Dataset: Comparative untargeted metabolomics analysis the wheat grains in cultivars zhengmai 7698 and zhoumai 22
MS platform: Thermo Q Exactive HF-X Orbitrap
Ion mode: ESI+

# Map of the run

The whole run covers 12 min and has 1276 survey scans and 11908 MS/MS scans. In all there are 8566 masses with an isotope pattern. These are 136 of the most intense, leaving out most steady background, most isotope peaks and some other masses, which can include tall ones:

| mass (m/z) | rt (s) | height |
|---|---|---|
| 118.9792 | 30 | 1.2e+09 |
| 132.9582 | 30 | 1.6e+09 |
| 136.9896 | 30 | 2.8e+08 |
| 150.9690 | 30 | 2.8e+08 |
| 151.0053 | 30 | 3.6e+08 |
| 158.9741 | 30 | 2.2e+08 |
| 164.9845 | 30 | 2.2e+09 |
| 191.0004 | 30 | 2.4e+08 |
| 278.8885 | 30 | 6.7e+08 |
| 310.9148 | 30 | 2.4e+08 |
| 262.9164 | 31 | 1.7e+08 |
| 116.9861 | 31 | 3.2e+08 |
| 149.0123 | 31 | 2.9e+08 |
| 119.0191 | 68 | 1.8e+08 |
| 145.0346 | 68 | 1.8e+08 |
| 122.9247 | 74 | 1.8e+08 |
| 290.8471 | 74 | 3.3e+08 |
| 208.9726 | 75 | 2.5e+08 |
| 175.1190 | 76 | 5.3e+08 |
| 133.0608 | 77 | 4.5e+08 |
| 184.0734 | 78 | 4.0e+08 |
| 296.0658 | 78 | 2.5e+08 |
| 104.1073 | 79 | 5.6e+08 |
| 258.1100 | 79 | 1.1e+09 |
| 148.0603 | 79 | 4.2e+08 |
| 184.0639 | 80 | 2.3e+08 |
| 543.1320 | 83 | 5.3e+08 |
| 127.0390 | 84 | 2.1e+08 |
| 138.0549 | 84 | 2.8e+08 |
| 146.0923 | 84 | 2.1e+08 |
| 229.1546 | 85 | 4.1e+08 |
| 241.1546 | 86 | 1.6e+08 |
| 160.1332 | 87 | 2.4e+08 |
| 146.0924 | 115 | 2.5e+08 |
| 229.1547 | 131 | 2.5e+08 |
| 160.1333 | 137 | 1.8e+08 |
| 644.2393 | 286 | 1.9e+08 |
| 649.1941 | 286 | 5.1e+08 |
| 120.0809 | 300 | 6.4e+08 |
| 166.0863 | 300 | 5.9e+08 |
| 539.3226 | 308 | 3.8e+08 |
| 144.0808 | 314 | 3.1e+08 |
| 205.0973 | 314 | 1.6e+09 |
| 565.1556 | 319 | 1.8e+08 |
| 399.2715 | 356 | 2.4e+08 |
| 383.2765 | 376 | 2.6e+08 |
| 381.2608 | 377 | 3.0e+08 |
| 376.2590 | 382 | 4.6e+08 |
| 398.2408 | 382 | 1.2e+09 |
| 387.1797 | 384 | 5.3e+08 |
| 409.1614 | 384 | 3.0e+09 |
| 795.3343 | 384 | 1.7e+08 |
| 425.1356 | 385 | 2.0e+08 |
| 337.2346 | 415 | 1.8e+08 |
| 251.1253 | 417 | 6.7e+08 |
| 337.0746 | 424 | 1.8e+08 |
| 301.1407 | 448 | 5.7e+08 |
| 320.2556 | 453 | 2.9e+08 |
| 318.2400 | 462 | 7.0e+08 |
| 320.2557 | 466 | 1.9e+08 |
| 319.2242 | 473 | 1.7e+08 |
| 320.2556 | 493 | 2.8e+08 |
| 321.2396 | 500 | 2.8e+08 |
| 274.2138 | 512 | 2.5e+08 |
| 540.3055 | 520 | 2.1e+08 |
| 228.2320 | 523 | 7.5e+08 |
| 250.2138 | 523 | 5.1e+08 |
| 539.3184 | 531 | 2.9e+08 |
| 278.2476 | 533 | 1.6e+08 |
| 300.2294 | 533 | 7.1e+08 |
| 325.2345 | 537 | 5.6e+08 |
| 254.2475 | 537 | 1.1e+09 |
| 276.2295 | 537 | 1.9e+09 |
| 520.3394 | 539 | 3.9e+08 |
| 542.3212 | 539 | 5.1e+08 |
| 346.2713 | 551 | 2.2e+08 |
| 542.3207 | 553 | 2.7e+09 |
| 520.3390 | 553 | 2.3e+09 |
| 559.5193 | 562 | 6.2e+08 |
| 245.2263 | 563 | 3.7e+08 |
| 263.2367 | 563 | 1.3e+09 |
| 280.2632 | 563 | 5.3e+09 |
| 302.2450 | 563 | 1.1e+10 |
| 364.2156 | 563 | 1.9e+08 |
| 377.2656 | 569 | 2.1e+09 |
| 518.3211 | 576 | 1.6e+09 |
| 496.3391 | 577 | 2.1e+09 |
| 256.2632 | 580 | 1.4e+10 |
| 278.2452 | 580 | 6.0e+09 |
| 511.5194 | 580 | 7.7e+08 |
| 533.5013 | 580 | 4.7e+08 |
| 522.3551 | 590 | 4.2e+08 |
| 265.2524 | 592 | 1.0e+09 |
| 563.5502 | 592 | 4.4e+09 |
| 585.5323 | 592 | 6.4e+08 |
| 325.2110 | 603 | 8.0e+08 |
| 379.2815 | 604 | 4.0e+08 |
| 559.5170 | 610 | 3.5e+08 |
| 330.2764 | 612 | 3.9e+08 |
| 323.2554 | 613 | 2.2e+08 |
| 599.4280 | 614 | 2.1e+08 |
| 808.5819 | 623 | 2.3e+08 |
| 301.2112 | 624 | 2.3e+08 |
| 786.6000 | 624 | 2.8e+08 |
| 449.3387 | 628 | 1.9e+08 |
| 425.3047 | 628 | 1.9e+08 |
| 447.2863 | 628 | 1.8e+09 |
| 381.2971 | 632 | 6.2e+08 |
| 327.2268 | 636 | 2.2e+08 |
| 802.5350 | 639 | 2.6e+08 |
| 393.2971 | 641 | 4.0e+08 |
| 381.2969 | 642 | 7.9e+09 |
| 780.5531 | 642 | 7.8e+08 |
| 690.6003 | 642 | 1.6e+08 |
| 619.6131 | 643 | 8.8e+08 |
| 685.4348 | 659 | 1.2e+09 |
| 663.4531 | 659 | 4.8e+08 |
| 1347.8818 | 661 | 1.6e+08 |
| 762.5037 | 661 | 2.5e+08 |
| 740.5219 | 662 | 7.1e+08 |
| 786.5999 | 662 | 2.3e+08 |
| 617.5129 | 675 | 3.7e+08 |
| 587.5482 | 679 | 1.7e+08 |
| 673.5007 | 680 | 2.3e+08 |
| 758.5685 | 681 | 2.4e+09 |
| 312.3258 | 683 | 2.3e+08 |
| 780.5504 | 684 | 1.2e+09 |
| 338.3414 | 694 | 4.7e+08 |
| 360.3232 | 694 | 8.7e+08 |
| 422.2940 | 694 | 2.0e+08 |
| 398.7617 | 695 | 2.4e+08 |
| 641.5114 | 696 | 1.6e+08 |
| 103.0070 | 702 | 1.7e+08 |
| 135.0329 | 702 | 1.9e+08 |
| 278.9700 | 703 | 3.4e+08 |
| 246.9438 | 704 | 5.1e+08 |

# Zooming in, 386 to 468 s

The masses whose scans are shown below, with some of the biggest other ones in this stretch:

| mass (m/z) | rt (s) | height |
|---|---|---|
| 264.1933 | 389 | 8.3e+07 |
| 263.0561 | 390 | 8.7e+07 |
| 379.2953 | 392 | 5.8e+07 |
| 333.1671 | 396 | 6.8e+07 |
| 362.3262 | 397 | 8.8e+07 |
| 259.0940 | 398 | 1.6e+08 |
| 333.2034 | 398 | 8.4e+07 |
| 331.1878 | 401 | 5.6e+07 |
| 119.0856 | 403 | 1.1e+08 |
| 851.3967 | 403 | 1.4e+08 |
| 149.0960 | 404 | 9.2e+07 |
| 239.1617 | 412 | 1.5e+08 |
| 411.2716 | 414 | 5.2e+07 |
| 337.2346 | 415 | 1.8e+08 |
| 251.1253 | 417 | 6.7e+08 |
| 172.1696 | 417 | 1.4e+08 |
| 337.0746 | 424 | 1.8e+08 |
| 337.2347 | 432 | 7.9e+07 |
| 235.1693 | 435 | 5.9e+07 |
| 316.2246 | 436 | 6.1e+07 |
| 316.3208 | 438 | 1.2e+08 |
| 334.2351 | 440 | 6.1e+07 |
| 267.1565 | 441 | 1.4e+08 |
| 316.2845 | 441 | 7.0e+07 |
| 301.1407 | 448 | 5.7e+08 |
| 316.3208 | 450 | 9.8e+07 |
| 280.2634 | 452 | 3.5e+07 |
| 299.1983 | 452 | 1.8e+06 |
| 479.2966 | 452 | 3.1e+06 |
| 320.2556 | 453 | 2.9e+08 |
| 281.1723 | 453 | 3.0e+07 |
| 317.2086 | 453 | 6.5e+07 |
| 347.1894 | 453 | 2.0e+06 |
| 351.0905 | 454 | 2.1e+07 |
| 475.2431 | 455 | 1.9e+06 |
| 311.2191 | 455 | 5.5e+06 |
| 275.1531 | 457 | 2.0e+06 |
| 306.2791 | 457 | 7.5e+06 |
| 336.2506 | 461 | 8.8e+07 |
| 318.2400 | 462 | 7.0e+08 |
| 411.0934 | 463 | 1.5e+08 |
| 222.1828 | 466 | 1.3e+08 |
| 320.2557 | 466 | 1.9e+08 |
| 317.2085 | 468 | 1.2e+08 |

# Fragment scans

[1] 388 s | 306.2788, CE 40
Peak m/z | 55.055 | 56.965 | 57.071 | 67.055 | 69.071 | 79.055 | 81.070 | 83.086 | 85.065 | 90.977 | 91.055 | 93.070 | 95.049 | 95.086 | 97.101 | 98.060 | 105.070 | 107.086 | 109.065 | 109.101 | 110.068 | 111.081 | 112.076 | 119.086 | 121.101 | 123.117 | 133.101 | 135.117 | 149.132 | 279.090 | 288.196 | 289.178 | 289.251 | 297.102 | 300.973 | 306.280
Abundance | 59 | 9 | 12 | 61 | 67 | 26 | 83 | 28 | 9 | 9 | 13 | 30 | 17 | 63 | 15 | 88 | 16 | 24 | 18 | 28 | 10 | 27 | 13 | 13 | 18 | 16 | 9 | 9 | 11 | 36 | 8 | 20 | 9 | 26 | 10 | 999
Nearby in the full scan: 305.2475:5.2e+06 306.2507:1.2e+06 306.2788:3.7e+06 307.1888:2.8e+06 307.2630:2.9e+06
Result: The ion is C20H36NO+.
Peaks:
55.055 C4H7+
57.071 C4H9+
67.055 C5H7+
69.071 C5H9+
79.055 C6H7+
81.070 C6H9+
83.086 C6H11+
85.065 C5H9O+
91.055 C7H7+
93.070 C7H9+
95.049 C6H7O+
95.086 C7H11+
97.101 C7H13+
98.060 C5H8NO+
105.070 C8H9+
107.086 C8H11+
109.065 C7H9O+
109.101 C8H13+
111.081 C7H11O+
112.076 C6H10NO+
119.086 C9H11+
121.101 C9H13+
123.117 C9H15+
133.101 C10H13+
135.117 C10H15+
149.132 C11H17+
306.280 C20H36NO+ (precursor)

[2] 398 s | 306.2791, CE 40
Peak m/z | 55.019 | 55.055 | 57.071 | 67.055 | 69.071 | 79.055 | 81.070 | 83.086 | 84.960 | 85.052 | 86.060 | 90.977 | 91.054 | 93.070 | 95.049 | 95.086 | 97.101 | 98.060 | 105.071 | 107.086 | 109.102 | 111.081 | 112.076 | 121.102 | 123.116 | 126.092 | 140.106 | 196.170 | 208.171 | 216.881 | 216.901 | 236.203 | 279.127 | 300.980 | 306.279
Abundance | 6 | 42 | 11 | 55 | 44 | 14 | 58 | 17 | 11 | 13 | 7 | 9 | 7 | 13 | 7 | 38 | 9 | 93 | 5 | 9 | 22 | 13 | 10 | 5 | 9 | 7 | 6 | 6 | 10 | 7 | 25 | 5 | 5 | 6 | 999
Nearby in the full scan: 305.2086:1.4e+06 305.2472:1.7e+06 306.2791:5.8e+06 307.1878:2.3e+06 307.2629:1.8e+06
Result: Ion C20H36NO+, likely [M+H]+ of C20H35NO; structure open.
Peaks:
55.019 C3H3O+
55.055 C4H7+
57.071 C4H9+
67.055 C5H7+
69.071 C5H9+
79.055 C6H7+
81.070 C6H9+
83.086 C6H11+
86.060 C4H8NO+
91.054 C7H7+
93.070 C7H9+
95.049 C6H7O+
95.086 C7H11+
97.101 C7H13+
98.060 C5H8NO+
105.071 C8H9+
107.086 C8H11+
109.102 C8H13+
111.081 C7H11O+
112.076 C6H10NO+
121.102 C9H13+
123.116 C9H15+
126.092 C7H12NO+
196.170 C12H22NO+
208.171 C13H22NO+
306.279 C20H36NO+ (precursor)

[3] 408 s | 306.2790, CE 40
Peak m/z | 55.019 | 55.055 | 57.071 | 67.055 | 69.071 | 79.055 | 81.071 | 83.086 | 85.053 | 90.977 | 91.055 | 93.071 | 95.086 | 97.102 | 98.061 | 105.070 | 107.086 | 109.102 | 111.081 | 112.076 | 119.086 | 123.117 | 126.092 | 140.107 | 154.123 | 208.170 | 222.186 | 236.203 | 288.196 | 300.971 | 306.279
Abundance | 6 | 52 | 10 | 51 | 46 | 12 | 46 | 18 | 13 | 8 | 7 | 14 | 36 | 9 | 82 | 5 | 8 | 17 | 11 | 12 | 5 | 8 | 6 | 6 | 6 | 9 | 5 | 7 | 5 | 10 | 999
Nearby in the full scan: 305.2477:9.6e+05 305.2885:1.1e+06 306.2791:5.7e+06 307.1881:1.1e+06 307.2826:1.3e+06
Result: Ion C20H36NO+, likely [M+H]+ of C20H35NO; structure open.
Peaks:
55.019 C3H3O+
55.055 C4H7+
57.071 C4H9+
67.055 C5H7+
69.071 C5H9+
79.055 C6H7+
81.071 C6H9+
83.086 C6H11+
91.055 C7H7+
93.071 C7H9+
95.086 C7H11+
97.102 C7H13+
98.061 C5H8NO+
105.070 C8H9+
107.086 C8H11+
109.102 C8H13+
111.081 C7H11O+
112.076 C6H10NO+
119.086 C9H11+
123.117 C9H15+
126.092 C7H12NO+
140.107 C8H14NO+
154.123 C9H16NO+
208.170 C13H22NO+
222.186 C14H24NO+
236.203 C15H26NO+
306.279 C20H36NO+ (precursor)

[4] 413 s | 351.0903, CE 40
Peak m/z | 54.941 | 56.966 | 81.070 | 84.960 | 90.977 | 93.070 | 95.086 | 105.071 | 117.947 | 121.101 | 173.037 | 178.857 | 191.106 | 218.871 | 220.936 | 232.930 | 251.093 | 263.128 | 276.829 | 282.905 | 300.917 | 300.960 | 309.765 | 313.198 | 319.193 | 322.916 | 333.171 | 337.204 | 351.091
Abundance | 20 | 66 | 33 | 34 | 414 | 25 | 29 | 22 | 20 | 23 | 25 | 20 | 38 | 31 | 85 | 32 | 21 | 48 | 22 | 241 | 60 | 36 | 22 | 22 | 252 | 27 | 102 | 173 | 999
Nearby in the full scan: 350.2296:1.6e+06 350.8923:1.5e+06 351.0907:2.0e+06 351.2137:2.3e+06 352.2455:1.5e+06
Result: By mass alone: 105.071 C8H9+, 95.086 C7H11+, 93.070 C7H9+, 81.070 C6H9+. Formula: undetermined. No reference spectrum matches. The spectrum may be mixed.

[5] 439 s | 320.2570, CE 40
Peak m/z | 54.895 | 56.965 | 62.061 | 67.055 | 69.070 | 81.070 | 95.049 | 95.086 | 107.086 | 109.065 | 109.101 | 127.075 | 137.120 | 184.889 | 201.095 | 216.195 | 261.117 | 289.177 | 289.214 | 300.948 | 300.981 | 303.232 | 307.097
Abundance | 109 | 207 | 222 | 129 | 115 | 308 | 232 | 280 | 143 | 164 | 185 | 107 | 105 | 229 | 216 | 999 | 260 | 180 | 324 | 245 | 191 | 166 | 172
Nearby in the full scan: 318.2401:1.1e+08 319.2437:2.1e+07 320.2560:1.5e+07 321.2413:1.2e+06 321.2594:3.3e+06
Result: The ion is C18H35NNaO2+. This ion alone may not settle the call.
Peaks:
62.061 C2H8NO+
67.055 C5H7+
69.070 C5H9+
81.070 C6H9+
95.049 C6H7O+
95.086 C7H11+
107.086 C8H11+
109.065 C7H9O+
109.101 C8H13+
127.075 C7H11O2+
216.195 C12H26NO2+
289.214 C17H30NaO2+

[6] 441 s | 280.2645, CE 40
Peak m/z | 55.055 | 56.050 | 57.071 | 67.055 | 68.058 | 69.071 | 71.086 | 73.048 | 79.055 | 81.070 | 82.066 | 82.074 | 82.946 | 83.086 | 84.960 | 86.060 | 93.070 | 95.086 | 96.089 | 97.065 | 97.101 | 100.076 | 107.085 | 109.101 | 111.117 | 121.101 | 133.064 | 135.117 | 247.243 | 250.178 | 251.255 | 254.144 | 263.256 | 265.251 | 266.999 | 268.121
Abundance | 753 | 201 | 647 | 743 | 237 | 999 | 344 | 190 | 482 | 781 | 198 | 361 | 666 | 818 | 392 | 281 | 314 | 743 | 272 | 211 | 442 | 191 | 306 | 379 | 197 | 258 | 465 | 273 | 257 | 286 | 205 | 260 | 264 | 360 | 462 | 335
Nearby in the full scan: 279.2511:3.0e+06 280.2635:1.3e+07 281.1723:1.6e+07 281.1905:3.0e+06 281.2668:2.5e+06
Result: A weak lead: SPB 18:2;O2, C18H35NO2, [M+H-H2O]+. This scan alone may not settle the call.
Peaks:
55.055 C4H7+
56.050 C3H6N+
57.071 C4H9+
67.055 C5H7+
69.071 C5H9+
71.086 C5H11+
79.055 C6H7+
81.070 C6H9+
82.066 C5H8N+
83.086 C6H11+
86.060 C4H8NO+
93.070 C7H9+
95.086 C7H11+
97.065 C6H9O+
97.101 C7H13+
100.076 C5H10NO+
107.085 C8H11+
109.101 C8H13+
111.117 C8H15+
121.101 C9H13+
135.117 C10H15+

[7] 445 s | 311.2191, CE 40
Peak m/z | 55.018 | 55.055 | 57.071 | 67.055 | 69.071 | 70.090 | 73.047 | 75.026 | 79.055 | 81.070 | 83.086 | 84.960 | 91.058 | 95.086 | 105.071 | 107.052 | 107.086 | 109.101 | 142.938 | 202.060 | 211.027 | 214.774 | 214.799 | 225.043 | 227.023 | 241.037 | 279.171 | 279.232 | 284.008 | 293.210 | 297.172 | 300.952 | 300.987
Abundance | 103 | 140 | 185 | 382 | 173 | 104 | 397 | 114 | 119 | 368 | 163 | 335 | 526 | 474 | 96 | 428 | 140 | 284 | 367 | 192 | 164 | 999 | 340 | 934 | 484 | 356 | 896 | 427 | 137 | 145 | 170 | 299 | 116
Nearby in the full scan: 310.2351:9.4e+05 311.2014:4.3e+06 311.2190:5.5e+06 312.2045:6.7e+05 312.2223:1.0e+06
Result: By mass alone: 109.101 C8H13+, 107.086 C8H11+, 95.086 C7H11+, 83.086 C6H11+, 81.070 C6H9+, 79.055 C6H7+, 69.071 C5H9+, 67.055 C5H7+, 57.071 C4H9+, 55.055 C4H7+, 55.018 C3H3O+. Formula: undetermined. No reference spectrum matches. The spectrum may be mixed.

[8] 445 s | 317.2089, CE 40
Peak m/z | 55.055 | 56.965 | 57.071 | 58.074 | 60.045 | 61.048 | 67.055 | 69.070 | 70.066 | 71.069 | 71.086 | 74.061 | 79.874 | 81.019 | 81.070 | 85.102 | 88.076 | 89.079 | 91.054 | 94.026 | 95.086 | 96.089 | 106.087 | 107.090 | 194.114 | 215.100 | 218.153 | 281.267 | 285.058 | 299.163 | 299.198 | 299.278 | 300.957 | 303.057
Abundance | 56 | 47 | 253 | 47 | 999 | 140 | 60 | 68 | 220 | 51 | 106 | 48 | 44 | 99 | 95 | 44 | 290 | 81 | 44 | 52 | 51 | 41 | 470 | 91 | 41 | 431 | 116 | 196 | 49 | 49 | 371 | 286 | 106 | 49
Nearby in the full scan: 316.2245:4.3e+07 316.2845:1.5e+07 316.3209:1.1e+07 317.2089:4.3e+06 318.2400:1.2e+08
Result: Losses from the precursor: H2O to 299.198. By mass alone: 106.087 C4H12NO2+, 95.086 C7H11+, 88.076 C4H10NO+, 81.070 C6H9+, 71.086 C5H11+, 70.066 C4H8N+, 69.070 C5H9+, 67.055 C5H7+, 60.045 C2H6NO+, 57.071 C4H9+, 55.055 C4H7+. Possible markers: 70.066 (proline immonium). Formula: undetermined. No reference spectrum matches. The spectrum may be mixed.

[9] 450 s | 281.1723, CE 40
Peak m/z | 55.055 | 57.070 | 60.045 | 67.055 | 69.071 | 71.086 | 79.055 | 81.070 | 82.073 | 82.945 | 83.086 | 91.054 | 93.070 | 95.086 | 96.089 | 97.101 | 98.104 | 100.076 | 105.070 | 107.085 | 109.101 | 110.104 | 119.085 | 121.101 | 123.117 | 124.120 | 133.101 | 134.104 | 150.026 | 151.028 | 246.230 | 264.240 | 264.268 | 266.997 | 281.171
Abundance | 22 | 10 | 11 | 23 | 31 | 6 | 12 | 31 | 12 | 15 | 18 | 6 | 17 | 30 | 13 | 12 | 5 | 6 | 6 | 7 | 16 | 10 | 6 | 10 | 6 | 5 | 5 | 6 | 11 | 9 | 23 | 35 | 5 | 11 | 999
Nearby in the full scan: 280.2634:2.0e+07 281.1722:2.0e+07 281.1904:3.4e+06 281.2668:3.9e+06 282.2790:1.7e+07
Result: By mass alone: 123.117 C9H15+, 109.101 C8H13+, 97.101 C7H13+, 95.086 C7H11+, 83.086 C6H11+, 81.070 C6H9+, 79.055 C6H7+, 71.086 C5H11+, 69.071 C5H9+, 67.055 C5H7+, 60.045 C2H6NO+, 57.070 C4H9+, 55.055 C4H7+. Formula: undetermined. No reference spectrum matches.

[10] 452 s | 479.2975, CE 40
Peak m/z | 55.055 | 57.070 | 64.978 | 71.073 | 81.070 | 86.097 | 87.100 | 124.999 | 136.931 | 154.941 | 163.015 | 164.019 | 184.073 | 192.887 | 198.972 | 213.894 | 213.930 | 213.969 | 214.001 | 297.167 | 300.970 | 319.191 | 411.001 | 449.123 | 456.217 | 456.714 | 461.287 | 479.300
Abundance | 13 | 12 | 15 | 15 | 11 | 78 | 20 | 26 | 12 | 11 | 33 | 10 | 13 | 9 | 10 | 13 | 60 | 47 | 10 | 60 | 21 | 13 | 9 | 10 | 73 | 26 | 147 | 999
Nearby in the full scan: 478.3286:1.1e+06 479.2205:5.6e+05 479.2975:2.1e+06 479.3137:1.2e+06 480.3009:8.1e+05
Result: Losses from the precursor: H2O to 461.287. By mass alone: 86.097 C5H12N+, 81.070 C6H9+, 57.070 C4H9+, 55.055 C4H7+. Formula: undetermined. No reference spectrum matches.

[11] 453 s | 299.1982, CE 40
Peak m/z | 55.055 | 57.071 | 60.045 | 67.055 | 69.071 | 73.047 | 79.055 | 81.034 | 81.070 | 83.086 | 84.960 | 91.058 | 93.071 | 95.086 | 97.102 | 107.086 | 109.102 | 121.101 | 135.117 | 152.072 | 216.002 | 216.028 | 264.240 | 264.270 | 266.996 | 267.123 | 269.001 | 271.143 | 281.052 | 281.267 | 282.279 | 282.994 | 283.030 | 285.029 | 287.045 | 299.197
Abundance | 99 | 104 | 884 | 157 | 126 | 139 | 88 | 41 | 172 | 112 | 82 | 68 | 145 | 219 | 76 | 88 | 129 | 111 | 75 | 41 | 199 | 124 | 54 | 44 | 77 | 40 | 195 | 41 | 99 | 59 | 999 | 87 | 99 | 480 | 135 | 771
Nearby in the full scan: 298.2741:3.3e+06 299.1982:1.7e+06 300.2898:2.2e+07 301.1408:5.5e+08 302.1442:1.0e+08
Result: By mass alone: 135.117 C10H15+, 121.101 C9H13+, 109.102 C8H13+, 107.086 C8H11+, 97.102 C7H13+, 95.086 C7H11+, 93.071 C7H9+, 83.086 C6H11+, 81.070 C6H9+, 79.055 C6H7+, 69.071 C5H9+, 67.055 C5H7+, 60.045 C2H6NO+, 57.071 C4H9+, 55.055 C4H7+. Formula: undetermined. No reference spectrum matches. The spectrum may be mixed.

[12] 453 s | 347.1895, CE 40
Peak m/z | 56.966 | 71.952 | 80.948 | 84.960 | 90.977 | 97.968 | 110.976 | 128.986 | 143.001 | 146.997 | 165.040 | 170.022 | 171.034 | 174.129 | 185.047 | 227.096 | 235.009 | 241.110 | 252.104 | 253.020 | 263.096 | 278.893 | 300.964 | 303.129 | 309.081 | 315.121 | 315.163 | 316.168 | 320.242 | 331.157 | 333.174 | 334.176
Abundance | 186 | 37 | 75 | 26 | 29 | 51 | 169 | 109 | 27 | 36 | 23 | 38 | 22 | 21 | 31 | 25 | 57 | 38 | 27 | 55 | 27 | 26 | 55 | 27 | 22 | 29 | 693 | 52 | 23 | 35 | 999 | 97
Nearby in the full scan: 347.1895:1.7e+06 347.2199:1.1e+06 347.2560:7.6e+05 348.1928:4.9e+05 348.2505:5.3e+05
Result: Ranked ion formulas (unconfirmed): C20H28ClN2O+, score 0.17. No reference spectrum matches. The spectrum may be mixed.

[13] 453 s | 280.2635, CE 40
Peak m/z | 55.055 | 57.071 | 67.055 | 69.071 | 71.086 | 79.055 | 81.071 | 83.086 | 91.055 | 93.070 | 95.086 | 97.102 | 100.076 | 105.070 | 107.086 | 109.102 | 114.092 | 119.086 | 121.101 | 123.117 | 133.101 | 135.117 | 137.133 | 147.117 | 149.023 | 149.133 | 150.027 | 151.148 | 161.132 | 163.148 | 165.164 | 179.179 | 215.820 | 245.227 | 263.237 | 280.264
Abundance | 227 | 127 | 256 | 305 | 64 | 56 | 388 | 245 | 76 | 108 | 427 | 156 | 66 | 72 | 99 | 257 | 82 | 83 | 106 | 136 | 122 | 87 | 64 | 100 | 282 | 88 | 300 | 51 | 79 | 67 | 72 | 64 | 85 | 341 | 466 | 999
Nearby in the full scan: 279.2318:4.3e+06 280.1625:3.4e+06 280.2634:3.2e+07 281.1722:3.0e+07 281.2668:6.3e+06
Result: The ion is C18H34NO+. Class: Fatty Acyls.
Peaks:
55.055 C4H7+
57.071 C4H9+
67.055 C5H7+
69.071 C5H9+
71.086 C5H11+
79.055 C6H7+
81.071 C6H9+
83.086 C6H11+
91.055 C7H7+
93.070 C7H9+
95.086 C7H11+
97.102 C7H13+
100.076 C5H10NO+
105.070 C8H9+
107.086 C8H11+
109.102 C8H13+
114.092 C6H12NO+
119.086 C9H11+
121.101 C9H13+
123.117 C9H15+
133.101 C10H13+
135.117 C10H15+
137.133 C10H17+
147.117 C11H15+
149.133 C11H17+
151.148 C11H19+
163.148 C12H19+
165.164 C12H21+
245.227 C18H29+
263.237 C18H31O+
280.264 C18H34NO+ (precursor)

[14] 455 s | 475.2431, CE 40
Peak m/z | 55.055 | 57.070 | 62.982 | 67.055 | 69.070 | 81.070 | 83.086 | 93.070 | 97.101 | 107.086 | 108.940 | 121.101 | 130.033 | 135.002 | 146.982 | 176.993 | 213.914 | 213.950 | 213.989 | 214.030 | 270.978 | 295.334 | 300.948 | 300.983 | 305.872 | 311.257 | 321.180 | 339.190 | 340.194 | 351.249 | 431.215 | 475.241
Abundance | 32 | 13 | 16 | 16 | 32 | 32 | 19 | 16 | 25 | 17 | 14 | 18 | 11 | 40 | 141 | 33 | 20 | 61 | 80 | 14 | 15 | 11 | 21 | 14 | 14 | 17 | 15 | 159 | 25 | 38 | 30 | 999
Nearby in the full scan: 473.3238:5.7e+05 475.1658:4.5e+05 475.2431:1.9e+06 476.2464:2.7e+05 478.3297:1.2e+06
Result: By mass alone: 121.101 C9H13+, 107.086 C8H11+, 97.101 C7H13+, 93.070 C7H9+, 83.086 C6H11+, 81.070 C6H9+, 69.070 C5H9+, 67.055 C5H7+, 57.070 C4H9+, 55.055 C4H7+. Formula: undetermined. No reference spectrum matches.

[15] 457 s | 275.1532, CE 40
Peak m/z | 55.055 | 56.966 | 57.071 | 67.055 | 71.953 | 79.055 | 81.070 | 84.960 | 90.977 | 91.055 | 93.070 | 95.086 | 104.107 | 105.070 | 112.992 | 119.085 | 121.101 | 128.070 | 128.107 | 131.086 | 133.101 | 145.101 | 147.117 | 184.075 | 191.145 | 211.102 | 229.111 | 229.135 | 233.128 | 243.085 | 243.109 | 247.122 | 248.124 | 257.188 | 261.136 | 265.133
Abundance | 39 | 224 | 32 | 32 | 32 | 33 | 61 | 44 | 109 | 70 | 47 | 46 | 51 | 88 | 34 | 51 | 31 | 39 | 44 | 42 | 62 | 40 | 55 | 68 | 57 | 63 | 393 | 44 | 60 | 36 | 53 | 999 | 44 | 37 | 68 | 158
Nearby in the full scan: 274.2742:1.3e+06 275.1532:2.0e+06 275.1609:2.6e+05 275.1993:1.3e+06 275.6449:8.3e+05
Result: Losses from the precursor: C2H4 to 247.122, C2H6O to 229.111. By mass alone: 147.117 C11H15+, 133.101 C10H13+, 105.070 C8H9+, 104.107 C5H14NO+, 91.055 C7H7+, 81.070 C6H9+. Formula: undetermined. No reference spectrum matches. The spectrum may be mixed.

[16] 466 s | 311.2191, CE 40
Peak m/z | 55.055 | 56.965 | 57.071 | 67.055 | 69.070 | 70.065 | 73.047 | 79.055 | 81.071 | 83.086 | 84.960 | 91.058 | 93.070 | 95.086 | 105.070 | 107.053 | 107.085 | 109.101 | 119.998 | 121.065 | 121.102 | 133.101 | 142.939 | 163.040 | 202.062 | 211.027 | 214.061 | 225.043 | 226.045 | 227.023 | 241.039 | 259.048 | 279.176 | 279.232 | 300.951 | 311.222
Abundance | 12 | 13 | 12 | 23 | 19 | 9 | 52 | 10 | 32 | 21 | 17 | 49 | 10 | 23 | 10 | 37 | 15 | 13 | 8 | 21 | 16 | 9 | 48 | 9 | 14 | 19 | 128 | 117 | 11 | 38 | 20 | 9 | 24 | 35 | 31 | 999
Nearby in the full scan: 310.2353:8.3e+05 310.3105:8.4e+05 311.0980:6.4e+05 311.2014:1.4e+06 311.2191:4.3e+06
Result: Tentative composition C16H32NaO4+.

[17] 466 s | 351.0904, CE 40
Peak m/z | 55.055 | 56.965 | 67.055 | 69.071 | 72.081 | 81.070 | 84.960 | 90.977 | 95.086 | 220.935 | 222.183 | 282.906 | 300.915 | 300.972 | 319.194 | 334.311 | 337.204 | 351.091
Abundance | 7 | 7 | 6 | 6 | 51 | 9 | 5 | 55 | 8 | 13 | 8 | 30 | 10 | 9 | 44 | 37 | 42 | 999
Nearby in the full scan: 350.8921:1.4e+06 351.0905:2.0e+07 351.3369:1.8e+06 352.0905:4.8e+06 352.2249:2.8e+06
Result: By mass alone: 95.086 C7H11+, 81.070 C6H9+, 72.081 C4H10N+, 69.071 C5H9+, 67.055 C5H7+, 55.055 C4H7+. Formula: undetermined. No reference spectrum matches.

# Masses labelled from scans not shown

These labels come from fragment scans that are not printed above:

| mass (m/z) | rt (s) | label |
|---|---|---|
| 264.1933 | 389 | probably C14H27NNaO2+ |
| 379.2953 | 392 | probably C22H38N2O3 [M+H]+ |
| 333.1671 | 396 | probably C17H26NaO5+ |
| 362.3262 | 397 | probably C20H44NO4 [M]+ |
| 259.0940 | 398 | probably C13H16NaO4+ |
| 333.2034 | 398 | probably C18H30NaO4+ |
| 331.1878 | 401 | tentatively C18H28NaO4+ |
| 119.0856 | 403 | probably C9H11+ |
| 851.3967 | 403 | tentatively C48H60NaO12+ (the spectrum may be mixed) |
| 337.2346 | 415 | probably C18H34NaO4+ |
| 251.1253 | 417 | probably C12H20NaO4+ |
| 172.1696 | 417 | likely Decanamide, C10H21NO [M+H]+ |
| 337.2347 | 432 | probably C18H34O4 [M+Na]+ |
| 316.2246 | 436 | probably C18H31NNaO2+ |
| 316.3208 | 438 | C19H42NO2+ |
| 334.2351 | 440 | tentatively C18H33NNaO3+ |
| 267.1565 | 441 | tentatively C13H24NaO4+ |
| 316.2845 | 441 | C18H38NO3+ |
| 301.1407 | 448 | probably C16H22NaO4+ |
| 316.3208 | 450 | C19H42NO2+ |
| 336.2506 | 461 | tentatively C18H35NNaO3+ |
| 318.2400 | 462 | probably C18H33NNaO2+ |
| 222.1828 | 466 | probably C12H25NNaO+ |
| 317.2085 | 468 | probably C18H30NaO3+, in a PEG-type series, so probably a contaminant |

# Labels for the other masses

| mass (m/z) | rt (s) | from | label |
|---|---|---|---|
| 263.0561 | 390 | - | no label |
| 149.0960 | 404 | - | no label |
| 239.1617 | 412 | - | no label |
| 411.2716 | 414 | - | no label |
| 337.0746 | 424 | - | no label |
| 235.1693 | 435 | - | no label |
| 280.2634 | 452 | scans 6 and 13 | tentatively SPB 18:2;O2, C18H35NO2 [M+H-H2O]+ |
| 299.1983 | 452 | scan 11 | no label |
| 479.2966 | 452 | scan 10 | no label |
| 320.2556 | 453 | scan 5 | probably C18H35NNaO2+ |
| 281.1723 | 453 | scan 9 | no label |
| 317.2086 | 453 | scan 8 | no label |
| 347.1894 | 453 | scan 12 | no label |
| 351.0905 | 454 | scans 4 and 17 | no label |
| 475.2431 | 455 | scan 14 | no label |
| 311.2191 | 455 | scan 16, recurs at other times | tentatively C16H32NaO4+ (perhaps background, or a peak's tail) |
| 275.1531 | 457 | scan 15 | no label |
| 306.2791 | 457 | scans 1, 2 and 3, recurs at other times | probably C20H35NO [M+H]+ (perhaps background, or a peak's tail) |
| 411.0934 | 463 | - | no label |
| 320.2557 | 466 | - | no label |